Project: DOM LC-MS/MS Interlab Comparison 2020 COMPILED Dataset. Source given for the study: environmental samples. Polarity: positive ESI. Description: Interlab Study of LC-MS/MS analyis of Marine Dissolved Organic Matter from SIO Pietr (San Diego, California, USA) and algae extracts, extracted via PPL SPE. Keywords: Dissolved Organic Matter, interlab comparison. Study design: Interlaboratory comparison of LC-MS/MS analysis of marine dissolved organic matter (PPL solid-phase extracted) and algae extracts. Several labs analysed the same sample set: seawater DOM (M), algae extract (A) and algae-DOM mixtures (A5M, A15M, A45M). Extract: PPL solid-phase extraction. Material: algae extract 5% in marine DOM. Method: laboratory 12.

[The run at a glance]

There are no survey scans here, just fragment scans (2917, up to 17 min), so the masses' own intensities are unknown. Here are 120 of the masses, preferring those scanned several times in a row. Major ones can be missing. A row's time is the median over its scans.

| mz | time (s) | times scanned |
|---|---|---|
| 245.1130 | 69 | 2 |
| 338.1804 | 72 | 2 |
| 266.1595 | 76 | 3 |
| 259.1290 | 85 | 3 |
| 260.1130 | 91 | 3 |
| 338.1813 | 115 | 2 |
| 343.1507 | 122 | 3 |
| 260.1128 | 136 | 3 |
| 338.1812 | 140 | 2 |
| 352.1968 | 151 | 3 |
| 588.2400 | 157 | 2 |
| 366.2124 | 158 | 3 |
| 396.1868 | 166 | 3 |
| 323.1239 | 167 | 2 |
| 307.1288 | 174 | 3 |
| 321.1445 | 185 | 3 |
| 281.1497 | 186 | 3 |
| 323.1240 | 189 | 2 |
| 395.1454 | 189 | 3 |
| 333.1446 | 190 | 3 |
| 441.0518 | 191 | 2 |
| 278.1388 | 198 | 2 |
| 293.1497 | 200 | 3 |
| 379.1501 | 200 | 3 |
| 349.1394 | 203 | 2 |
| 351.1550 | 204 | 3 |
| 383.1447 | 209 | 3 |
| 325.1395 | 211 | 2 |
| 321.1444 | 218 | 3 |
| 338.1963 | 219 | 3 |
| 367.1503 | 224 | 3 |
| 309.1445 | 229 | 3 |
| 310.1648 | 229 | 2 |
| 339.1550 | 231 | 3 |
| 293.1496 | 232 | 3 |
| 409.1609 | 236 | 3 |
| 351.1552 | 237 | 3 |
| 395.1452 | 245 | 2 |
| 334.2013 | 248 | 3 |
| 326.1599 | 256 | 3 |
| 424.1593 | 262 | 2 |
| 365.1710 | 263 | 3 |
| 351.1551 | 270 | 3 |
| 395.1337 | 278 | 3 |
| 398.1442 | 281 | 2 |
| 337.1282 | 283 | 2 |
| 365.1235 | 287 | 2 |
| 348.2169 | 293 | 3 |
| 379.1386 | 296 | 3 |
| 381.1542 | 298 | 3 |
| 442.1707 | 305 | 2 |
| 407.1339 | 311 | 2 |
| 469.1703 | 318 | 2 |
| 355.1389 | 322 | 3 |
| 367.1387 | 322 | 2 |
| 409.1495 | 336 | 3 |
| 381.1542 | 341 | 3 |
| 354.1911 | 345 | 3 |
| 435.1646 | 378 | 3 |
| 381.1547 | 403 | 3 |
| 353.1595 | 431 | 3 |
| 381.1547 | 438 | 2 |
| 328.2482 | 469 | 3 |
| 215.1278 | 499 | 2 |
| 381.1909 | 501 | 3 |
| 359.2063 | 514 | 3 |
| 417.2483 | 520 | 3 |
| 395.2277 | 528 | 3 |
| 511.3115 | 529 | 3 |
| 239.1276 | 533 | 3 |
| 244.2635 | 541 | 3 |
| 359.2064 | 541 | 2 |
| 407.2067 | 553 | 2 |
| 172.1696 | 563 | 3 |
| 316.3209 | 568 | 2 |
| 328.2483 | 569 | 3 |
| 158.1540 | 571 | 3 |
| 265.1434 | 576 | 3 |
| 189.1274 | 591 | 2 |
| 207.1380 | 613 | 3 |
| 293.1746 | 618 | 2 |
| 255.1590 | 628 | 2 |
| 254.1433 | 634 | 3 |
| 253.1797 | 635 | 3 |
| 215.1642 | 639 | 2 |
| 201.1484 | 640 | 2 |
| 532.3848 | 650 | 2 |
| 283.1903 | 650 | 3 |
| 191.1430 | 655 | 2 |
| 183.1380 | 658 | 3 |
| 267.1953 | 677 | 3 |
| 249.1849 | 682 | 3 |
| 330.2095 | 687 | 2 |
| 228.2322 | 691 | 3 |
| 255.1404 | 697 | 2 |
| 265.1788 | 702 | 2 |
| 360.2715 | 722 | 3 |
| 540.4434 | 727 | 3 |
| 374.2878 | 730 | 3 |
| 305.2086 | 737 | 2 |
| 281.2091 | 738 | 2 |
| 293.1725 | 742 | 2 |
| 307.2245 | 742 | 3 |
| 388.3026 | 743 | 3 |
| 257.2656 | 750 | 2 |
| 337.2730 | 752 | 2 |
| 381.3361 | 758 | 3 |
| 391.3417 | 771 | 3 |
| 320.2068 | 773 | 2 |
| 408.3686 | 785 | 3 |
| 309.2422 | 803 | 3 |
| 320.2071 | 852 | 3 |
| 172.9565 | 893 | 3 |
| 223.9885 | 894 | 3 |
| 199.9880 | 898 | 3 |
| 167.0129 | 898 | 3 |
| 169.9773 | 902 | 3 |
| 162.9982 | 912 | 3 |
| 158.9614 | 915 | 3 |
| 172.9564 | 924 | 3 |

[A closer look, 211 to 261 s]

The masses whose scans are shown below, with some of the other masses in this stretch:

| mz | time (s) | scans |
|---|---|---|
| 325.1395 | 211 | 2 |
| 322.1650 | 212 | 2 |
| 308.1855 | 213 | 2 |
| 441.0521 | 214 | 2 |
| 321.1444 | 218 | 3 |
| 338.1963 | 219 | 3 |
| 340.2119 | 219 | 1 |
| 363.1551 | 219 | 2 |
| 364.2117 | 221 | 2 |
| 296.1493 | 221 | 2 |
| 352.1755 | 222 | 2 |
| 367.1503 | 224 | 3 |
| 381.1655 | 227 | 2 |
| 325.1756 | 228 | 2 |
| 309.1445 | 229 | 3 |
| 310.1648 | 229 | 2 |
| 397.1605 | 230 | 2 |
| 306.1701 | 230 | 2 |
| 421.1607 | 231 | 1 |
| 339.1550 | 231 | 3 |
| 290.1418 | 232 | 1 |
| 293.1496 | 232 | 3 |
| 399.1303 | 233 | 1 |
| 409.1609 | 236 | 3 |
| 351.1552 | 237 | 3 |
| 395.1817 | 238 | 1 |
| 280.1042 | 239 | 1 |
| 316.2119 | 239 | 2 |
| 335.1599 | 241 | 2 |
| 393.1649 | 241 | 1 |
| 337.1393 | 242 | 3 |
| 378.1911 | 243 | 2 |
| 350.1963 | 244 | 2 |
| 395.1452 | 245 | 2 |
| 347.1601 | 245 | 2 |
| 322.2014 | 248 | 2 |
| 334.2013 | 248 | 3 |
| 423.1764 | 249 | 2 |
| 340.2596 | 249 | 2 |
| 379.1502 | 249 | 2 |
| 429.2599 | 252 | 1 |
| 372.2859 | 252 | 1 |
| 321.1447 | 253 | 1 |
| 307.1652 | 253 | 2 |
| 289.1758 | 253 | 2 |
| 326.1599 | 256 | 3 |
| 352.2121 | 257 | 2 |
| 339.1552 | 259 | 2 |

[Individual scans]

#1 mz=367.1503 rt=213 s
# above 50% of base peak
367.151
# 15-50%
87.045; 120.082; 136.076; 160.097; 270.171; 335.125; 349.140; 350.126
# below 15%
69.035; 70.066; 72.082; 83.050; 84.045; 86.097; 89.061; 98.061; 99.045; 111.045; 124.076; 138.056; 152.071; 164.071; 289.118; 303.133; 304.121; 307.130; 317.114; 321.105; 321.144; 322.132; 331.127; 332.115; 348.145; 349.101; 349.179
Ion C17H23N2O7+, likely [M+H]+ of C17H22N2O7; structure open. Estimated probability 0.78.
Peak formulas, by exact mass: m/z 69.035 C4H5O+ | m/z 70.066 C4H8N+ | m/z 72.082 C4H10N+ | m/z 83.050 C5H7O+ | m/z 84.045 C4H6NO+ | m/z 86.097 C5H12N+ | m/z 87.045 C4H7O2+ | m/z 89.061 C4H9O2+ | m/z 98.061 C5H8NO+ | m/z 99.045 C5H7O2+ | m/z 111.045 C6H7O2+ | m/z 120.082 C8H10N+ | m/z 124.076 C7H10NO+ | m/z 136.076 C8H10NO+ | m/z 138.056 C7H8NO2+ | m/z 152.071 C8H10NO2+ | m/z 160.097 C7H14NO3+ | m/z 289.118 C12H19NO7+• | m/z 303.133 C13H21NO7+• | m/z 322.132 C16H20NO6+ | m/z 332.115 C17H18NO6+ | m/z 350.126 C17H20NO7+ | m/z 367.151 C17H23N2O7+ (precursor)

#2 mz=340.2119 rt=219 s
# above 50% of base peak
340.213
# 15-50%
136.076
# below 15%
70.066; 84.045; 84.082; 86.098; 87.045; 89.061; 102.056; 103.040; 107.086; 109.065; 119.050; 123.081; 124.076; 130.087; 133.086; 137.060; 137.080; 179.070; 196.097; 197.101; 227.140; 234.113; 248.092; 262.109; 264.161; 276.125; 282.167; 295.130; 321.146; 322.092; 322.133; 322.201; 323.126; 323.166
Composition C18H30NO5+; not identified further. Estimated probability 0.91.
Peak formulas, by exact mass: m/z 70.066 C4H8N+ | m/z 84.045 C4H6NO+ | m/z 84.082 C5H10N+ | m/z 86.098 C5H12N+ | m/z 87.045 C4H7O2+ | m/z 102.056 C4H8NO2+ | m/z 103.040 C4H7O3+ | m/z 107.086 C8H11+ | m/z 109.065 C7H9O+ | m/z 119.050 C8H7O+ | m/z 124.076 C7H10NO+ | m/z 130.087 C6H12NO2+ | m/z 136.076 C8H10NO+ | m/z 137.060 C8H9O2+ | m/z 196.097 C10H14NO3+ | m/z 264.161 C15H22NO3+ | m/z 340.213 C18H30NO5+ (precursor)

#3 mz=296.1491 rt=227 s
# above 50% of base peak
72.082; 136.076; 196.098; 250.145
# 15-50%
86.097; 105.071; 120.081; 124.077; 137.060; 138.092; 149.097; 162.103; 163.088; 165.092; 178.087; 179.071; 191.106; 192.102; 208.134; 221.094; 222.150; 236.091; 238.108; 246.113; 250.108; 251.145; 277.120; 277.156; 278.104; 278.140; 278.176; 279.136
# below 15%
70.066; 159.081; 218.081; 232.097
Mass differences fit H2O to 278.140, CH2O2 to 250.145, C2H2O3 to 222.150. Low-mass fragments fit 162.103 C9H12N3+, 159.081 C11H11O+, 149.097 C10H13O+, 138.092 C8H12NO+, 136.076 C8H10NO+, 124.077 C7H10NO+, 120.081 C8H10N+, 105.071 C8H9+, 86.097 C5H12N+. Often a marker: 136.076 (tyrosine immonium), 120.081 (phenylalanine immonium), 86.097 (leucine or isoleucine immonium); isomers are possible. Formula: undetermined. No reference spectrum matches.

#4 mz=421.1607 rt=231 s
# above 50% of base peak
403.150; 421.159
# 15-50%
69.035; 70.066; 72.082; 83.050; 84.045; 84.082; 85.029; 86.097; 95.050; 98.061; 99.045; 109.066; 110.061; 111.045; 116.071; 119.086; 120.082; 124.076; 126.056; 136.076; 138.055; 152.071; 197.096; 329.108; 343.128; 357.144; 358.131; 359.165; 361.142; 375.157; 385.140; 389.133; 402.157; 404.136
Mass differences fit NH3 to 404.136, CH2O2 to 375.157, C2H4O2 to 361.142. Low-mass fragments fit 152.071 C8H10NO2+, 126.056 C6H8NO2+, 124.076 C7H10NO+, 120.082 C8H10N+, 119.086 C9H11+, 116.071 C5H10NO2+, 111.045 C6H7O2+, 110.061 C6H8NO+, 109.066 C7H9O+, 99.045 C5H7O2+, 98.061 C5H8NO+, 95.050 C6H7O+, 86.097 C5H12N+, 85.029 C4H5O2+, 84.082 C5H10N+, 84.045 C4H6NO+, 83.050 C5H7O+. Often a marker: 120.082 (phenylalanine immonium), 86.097 (leucine or isoleucine immonium), 84.082 (lysine or pipecolate immonium); isomers are possible. Formula: undetermined. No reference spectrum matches.

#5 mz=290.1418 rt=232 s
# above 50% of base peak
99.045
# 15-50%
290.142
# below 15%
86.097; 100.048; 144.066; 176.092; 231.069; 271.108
Composition C13H24NO4S+; not identified further. Estimated probability 0.95.
Peak formulas, by exact mass: m/z 86.097 C5H12N+ | m/z 99.045 C5H7O2+ | m/z 176.092 C7H14NO4+ | m/z 290.142 C13H24NO4S+ (precursor)

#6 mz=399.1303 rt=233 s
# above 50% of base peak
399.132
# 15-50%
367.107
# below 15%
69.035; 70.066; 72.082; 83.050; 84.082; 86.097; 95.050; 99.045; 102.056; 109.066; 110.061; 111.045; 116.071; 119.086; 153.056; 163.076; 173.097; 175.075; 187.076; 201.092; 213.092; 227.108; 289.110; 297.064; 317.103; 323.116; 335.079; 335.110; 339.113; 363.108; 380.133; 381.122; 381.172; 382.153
Likely metal adduct ion. Estimated probability 0.50.

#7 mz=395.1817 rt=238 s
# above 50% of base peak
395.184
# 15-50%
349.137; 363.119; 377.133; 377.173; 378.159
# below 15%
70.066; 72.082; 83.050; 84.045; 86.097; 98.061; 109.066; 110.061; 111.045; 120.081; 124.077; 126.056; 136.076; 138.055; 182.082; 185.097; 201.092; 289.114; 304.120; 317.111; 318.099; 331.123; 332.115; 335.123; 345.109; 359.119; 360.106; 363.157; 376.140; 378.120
Mass differences fit H2O to 377.173, CH4O to 363.157, C3H9NO2 to 304.120. Low-mass fragments fit 136.076 C8H10NO+, 126.056 C6H8NO2+, 124.077 C7H10NO+, 120.081 C8H10N+, 111.045 C6H7O2+, 110.061 C6H8NO+, 109.066 C7H9O+, 98.061 C5H8NO+, 86.097 C5H12N+, 84.045 C4H6NO+, 83.050 C5H7O+. Often a marker: 136.076 (tyrosine immonium), 120.081 (phenylalanine immonium), 86.097 (leucine or isoleucine immonium); isomers are possible. Formula: undetermined. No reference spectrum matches.

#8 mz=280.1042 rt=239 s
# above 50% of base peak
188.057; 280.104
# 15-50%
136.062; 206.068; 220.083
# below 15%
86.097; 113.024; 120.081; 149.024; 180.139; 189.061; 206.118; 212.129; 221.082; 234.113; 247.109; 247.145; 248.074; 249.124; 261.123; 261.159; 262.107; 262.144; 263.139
Ion C11H14N5O4+, likely [M+H]+ of C11H13N5O4; structure open. Estimated probability 0.94. Likely class: Carboxylic acids and derivatives.
Chance of each structure for C11H13N5O4 [M+H]+: COC(=O)CC(Nc1ncnc2nc[nH]c12)C(=O)OC (in silico) (0.17) | something else (0.83)
Peak formulas, by exact mass: m/z 113.024 C5H5O3+ | m/z 120.081 C8H10N+ | m/z 188.057 C8H6N5O+ | m/z 280.104 C11H14N5O4+ (precursor)

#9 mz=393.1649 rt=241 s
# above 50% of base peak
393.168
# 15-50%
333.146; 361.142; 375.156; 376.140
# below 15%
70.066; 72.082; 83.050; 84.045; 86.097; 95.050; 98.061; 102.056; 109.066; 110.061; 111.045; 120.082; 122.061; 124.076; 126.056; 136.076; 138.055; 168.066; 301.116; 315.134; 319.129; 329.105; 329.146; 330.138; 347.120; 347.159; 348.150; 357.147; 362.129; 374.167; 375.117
Tentative composition C19H25N2O7+. This scan alone may not settle the call. Estimated probability 0.86.
Peak formulas, by exact mass: m/z 70.066 C4H8N+ | m/z 72.082 C4H10N+ | m/z 83.050 C5H7O+ | m/z 84.045 C4H6NO+ | m/z 86.097 C5H12N+ | m/z 95.050 C6H7O+ | m/z 98.061 C5H8NO+ | m/z 102.056 C4H8NO2+ | m/z 109.066 C7H9O+ | m/z 110.061 C6H8NO+ | m/z 111.045 C6H7O2+ | m/z 120.082 C8H10N+ | m/z 122.061 C7H8NO+ | m/z 124.076 C7H10NO+ | m/z 126.056 C6H8NO2+ | m/z 136.076 C8H10NO+ | m/z 138.055 C7H8NO2+ | m/z 168.066 C8H10NO3+ | m/z 315.134 C14H21NO7+• | m/z 329.105 C18H17O6+ | m/z 333.146 C17H21N2O5+ | m/z 357.147 C19H21N2O5+ | m/z 361.142 C18H21N2O6+ | m/z 393.168 C19H25N2O7+ (precursor)

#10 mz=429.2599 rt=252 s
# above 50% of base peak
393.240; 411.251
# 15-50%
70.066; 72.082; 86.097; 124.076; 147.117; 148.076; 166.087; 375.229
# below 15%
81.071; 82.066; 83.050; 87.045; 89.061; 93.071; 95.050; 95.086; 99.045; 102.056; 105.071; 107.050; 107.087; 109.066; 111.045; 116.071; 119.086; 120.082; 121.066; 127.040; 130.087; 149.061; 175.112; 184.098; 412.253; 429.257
Tentative composition C21H37N2O7+. Estimated probability 0.54.
Peak formulas, by exact mass: m/z 70.066 C4H8N+ | m/z 72.082 C4H10N+ | m/z 81.071 C6H9+ | m/z 82.066 C5H8N+ | m/z 83.050 C5H7O+ | m/z 86.097 C5H12N+ | m/z 87.045 C4H7O2+ | m/z 89.061 C4H9O2+ | m/z 93.071 C7H9+ | m/z 95.050 C6H7O+ | m/z 95.086 C7H11+ | m/z 99.045 C5H7O2+ | m/z 102.056 C4H8NO2+ | m/z 105.071 C8H9+ | m/z 107.050 C7H7O+ | m/z 107.087 C8H11+ | m/z 109.066 C7H9O+ | m/z 111.045 C6H7O2+ | m/z 116.071 C5H10NO2+ | m/z 119.086 C9H11+ | m/z 120.082 C8H10N+ | m/z 121.066 C8H9O+ | m/z 124.076 C7H10NO+ | m/z 127.040 C6H7O3+ | m/z 130.087 C6H12NO2+ | m/z 147.117 C11H15+ | m/z 148.076 C9H10NO+ | m/z 149.061 C9H9O2+ | m/z 166.087 C9H12NO2+ | m/z 184.098 C9H14NO3+ | m/z 411.251 C21H35N2O6+

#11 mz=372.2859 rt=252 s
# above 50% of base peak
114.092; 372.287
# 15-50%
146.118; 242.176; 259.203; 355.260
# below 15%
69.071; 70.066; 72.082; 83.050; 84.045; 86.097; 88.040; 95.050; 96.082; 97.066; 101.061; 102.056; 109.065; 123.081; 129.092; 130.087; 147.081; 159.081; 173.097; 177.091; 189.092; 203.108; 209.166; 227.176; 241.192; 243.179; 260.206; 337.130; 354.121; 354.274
Ion C19H38N3O4+, likely [M+H]+ of C19H37N3O4; structure open. Estimated probability 0.99.
Peak formulas, by exact mass: m/z 69.071 C5H9+ | m/z 70.066 C4H8N+ | m/z 72.082 C4H10N+ | m/z 83.050 C5H7O+ | m/z 84.045 C4H6NO+ | m/z 86.097 C5H12N+ | m/z 88.040 C3H6NO2+ | m/z 95.050 C6H7O+ | m/z 96.082 C6H10N+ | m/z 97.066 C6H9O+ | m/z 101.061 C5H9O2+ | m/z 102.056 C4H8NO2+ | m/z 109.065 C7H9O+ | m/z 114.092 C6H12NO+ | m/z 129.092 C7H13O2+ | m/z 130.087 C6H12NO2+ | m/z 146.118 C7H16NO2+ | m/z 147.081 C10H11O+ | m/z 159.081 C11H11O+ | m/z 173.097 C12H13O+ | m/z 177.091 C11H13O2+ | m/z 189.092 C12H13O2+ | m/z 203.108 C13H15O2+ | m/z 209.166 C12H21N2O+ | m/z 227.176 C12H23N2O2+ | m/z 241.192 C13H25N2O2+ | m/z 242.176 C13H24NO3+ | m/z 259.203 C13H27N2O3+ | m/z 372.287 C19H38N3O4+ (precursor)

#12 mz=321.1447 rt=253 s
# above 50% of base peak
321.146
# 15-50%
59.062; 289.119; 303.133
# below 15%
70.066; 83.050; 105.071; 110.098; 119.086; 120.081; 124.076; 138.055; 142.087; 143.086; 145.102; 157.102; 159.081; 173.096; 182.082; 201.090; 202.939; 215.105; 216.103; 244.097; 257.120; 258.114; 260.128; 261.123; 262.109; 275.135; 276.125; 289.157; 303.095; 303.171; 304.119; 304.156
Composition C16H21N2O5+; not identified further. This scan alone may not settle the call. Estimated probability 0.96.
Chance of each structure for C16H22N2O6 [M+H-H2O]+: Pyriferine b, C=C1CCC(OC)C(=O)C1=C(O)C1(C)NC(=O)CCC(N)C(=O)O1 (0.11) | something else (0.89)
Peak formulas, by exact mass: m/z 59.062 C2H7N2+ | m/z 70.066 C4H8N+ | m/z 83.050 C5H7O+ | m/z 105.071 C8H9+ | m/z 110.098 C7H12N+ | m/z 119.086 C9H11+ | m/z 120.081 C8H10N+ | m/z 124.076 C7H10NO+ | m/z 138.055 C7H8NO2+ | m/z 142.087 C7H12NO2+ | m/z 143.086 C11H11+ | m/z 157.102 C12H13+ | m/z 159.081 C11H11O+ | m/z 182.082 C9H12NO3+ | m/z 215.105 C9H15N2O4+ | m/z 216.103 C13H14NO2+ | m/z 258.114 C15H16NO3+ | m/z 262.109 C14H16NO4+ | m/z 276.125 C15H18NO4+ | m/z 304.119 C16H18NO5+ | m/z 321.146 C16H21N2O5+ (precursor)

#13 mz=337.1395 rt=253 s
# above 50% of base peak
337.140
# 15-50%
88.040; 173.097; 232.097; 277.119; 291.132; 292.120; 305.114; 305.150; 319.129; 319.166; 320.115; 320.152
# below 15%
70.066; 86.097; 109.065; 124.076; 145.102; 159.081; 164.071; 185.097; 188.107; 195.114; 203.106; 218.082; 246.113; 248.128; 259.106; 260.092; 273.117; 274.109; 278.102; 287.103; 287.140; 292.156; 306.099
Ion C16H21N2O6+, likely [M+H]+ of C16H20N2O6; structure open.

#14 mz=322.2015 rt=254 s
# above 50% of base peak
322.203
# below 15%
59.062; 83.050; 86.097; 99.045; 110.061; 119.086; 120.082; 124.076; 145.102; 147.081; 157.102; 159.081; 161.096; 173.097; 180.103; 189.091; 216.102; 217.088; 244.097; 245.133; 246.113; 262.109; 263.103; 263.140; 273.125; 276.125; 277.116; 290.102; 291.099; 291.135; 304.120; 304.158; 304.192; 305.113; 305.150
Tentative composition C18H28NO4+.

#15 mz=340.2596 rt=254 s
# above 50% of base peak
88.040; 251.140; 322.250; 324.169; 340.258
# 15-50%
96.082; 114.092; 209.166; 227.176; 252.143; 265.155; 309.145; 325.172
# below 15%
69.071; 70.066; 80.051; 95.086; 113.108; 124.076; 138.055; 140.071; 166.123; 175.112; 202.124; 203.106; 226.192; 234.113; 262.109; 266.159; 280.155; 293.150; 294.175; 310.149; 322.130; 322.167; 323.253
Composition C18H34N3O3+; not identified further. This scan alone may not settle the call.

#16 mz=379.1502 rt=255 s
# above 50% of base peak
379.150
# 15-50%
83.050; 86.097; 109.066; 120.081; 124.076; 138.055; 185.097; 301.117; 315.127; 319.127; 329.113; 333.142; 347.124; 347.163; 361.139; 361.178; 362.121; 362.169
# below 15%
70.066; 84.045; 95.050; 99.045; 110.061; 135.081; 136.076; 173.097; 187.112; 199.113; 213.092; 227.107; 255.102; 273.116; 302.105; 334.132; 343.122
Tentative composition C18H23N2O7+. This ion alone may not settle the call. Estimated probability 0.62.
Peak formulas, by exact mass: m/z 70.066 C4H8N+ | m/z 83.050 C5H7O+ | m/z 84.045 C4H6NO+ | m/z 86.097 C5H12N+ | m/z 95.050 C6H7O+ | m/z 99.045 C5H7O2+ | m/z 109.066 C7H9O+ | m/z 110.061 C6H8NO+ | m/z 120.081 C8H10N+ | m/z 124.076 C7H10NO+ | m/z 136.076 C8H10NO+ | m/z 138.055 C7H8NO2+ | m/z 173.097 C12H13O+ | m/z 185.097 C13H13O+ | m/z 187.112 C13H15O+ | m/z 199.113 C14H15O+ | m/z 213.092 C14H13O2+ | m/z 255.102 C16H15O3+ | m/z 302.105 C16H16NO5+ | m/z 334.132 C17H20NO6+ | m/z 379.150 C18H23N2O7+ (precursor)

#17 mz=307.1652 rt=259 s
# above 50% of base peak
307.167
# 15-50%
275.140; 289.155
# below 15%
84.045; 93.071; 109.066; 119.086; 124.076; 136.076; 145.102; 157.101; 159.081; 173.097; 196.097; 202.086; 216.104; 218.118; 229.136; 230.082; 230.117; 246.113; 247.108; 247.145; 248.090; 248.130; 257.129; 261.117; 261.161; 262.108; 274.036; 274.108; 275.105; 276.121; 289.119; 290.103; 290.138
Composition C16H23N2O4+; not identified further. This scan alone may not settle the call.

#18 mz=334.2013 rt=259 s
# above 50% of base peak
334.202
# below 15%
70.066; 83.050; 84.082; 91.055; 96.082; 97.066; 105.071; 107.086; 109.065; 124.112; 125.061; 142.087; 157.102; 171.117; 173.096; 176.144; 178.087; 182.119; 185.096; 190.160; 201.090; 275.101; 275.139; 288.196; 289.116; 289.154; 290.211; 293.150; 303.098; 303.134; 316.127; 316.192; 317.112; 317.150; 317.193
Composition C19H28NO4+; not identified further.

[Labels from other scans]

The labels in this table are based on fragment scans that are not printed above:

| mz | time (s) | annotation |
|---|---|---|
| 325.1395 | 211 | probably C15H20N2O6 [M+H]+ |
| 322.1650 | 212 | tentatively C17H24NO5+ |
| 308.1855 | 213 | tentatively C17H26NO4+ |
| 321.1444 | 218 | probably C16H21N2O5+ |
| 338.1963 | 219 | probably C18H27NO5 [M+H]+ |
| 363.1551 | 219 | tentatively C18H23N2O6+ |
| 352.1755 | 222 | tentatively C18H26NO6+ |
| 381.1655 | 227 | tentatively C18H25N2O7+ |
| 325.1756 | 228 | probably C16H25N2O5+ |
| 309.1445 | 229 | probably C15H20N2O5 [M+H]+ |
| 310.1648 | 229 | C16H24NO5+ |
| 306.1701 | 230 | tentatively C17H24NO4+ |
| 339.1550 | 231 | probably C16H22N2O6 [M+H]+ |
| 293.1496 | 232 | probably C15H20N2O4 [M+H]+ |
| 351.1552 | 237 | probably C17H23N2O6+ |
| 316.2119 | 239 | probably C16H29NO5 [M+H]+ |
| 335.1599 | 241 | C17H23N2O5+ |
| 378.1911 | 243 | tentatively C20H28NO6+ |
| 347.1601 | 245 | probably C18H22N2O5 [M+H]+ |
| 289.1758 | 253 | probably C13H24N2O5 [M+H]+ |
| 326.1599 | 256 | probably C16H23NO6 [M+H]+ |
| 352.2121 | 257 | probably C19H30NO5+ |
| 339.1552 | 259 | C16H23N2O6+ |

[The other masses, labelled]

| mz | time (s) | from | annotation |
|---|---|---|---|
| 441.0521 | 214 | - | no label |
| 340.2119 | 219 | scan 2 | C18H30NO5+ |
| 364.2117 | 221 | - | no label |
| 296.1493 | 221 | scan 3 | no label |
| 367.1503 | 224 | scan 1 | probably C17H22N2O7 [M+H]+ |
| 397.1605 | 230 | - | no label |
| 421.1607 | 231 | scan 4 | no label |
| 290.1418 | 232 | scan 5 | C13H24NO4S+ |
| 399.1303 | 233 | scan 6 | probably a metal adduct ion |
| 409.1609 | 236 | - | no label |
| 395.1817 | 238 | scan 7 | no label |
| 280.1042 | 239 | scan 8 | probably C11H13N5O4 [M+H]+ |
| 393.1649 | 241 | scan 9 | tentatively C19H25N2O7+ |
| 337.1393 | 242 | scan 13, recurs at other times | probably C16H20N2O6 [M+H]+ (perhaps background, or a peak's tail) |
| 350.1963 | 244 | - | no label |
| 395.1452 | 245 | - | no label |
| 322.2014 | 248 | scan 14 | tentatively C18H28NO4+ |
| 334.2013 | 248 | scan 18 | probably C19H28NO4+ |
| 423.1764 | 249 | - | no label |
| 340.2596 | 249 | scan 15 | probably C18H34N3O3+ |
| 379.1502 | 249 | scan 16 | tentatively C18H23N2O7+ |
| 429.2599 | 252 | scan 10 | tentatively C21H37N2O7+ |
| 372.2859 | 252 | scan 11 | probably C19H37N3O4 [M+H]+ |
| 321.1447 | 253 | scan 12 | probably C16H21N2O5+ |
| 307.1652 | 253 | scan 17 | probably C16H23N2O4+ |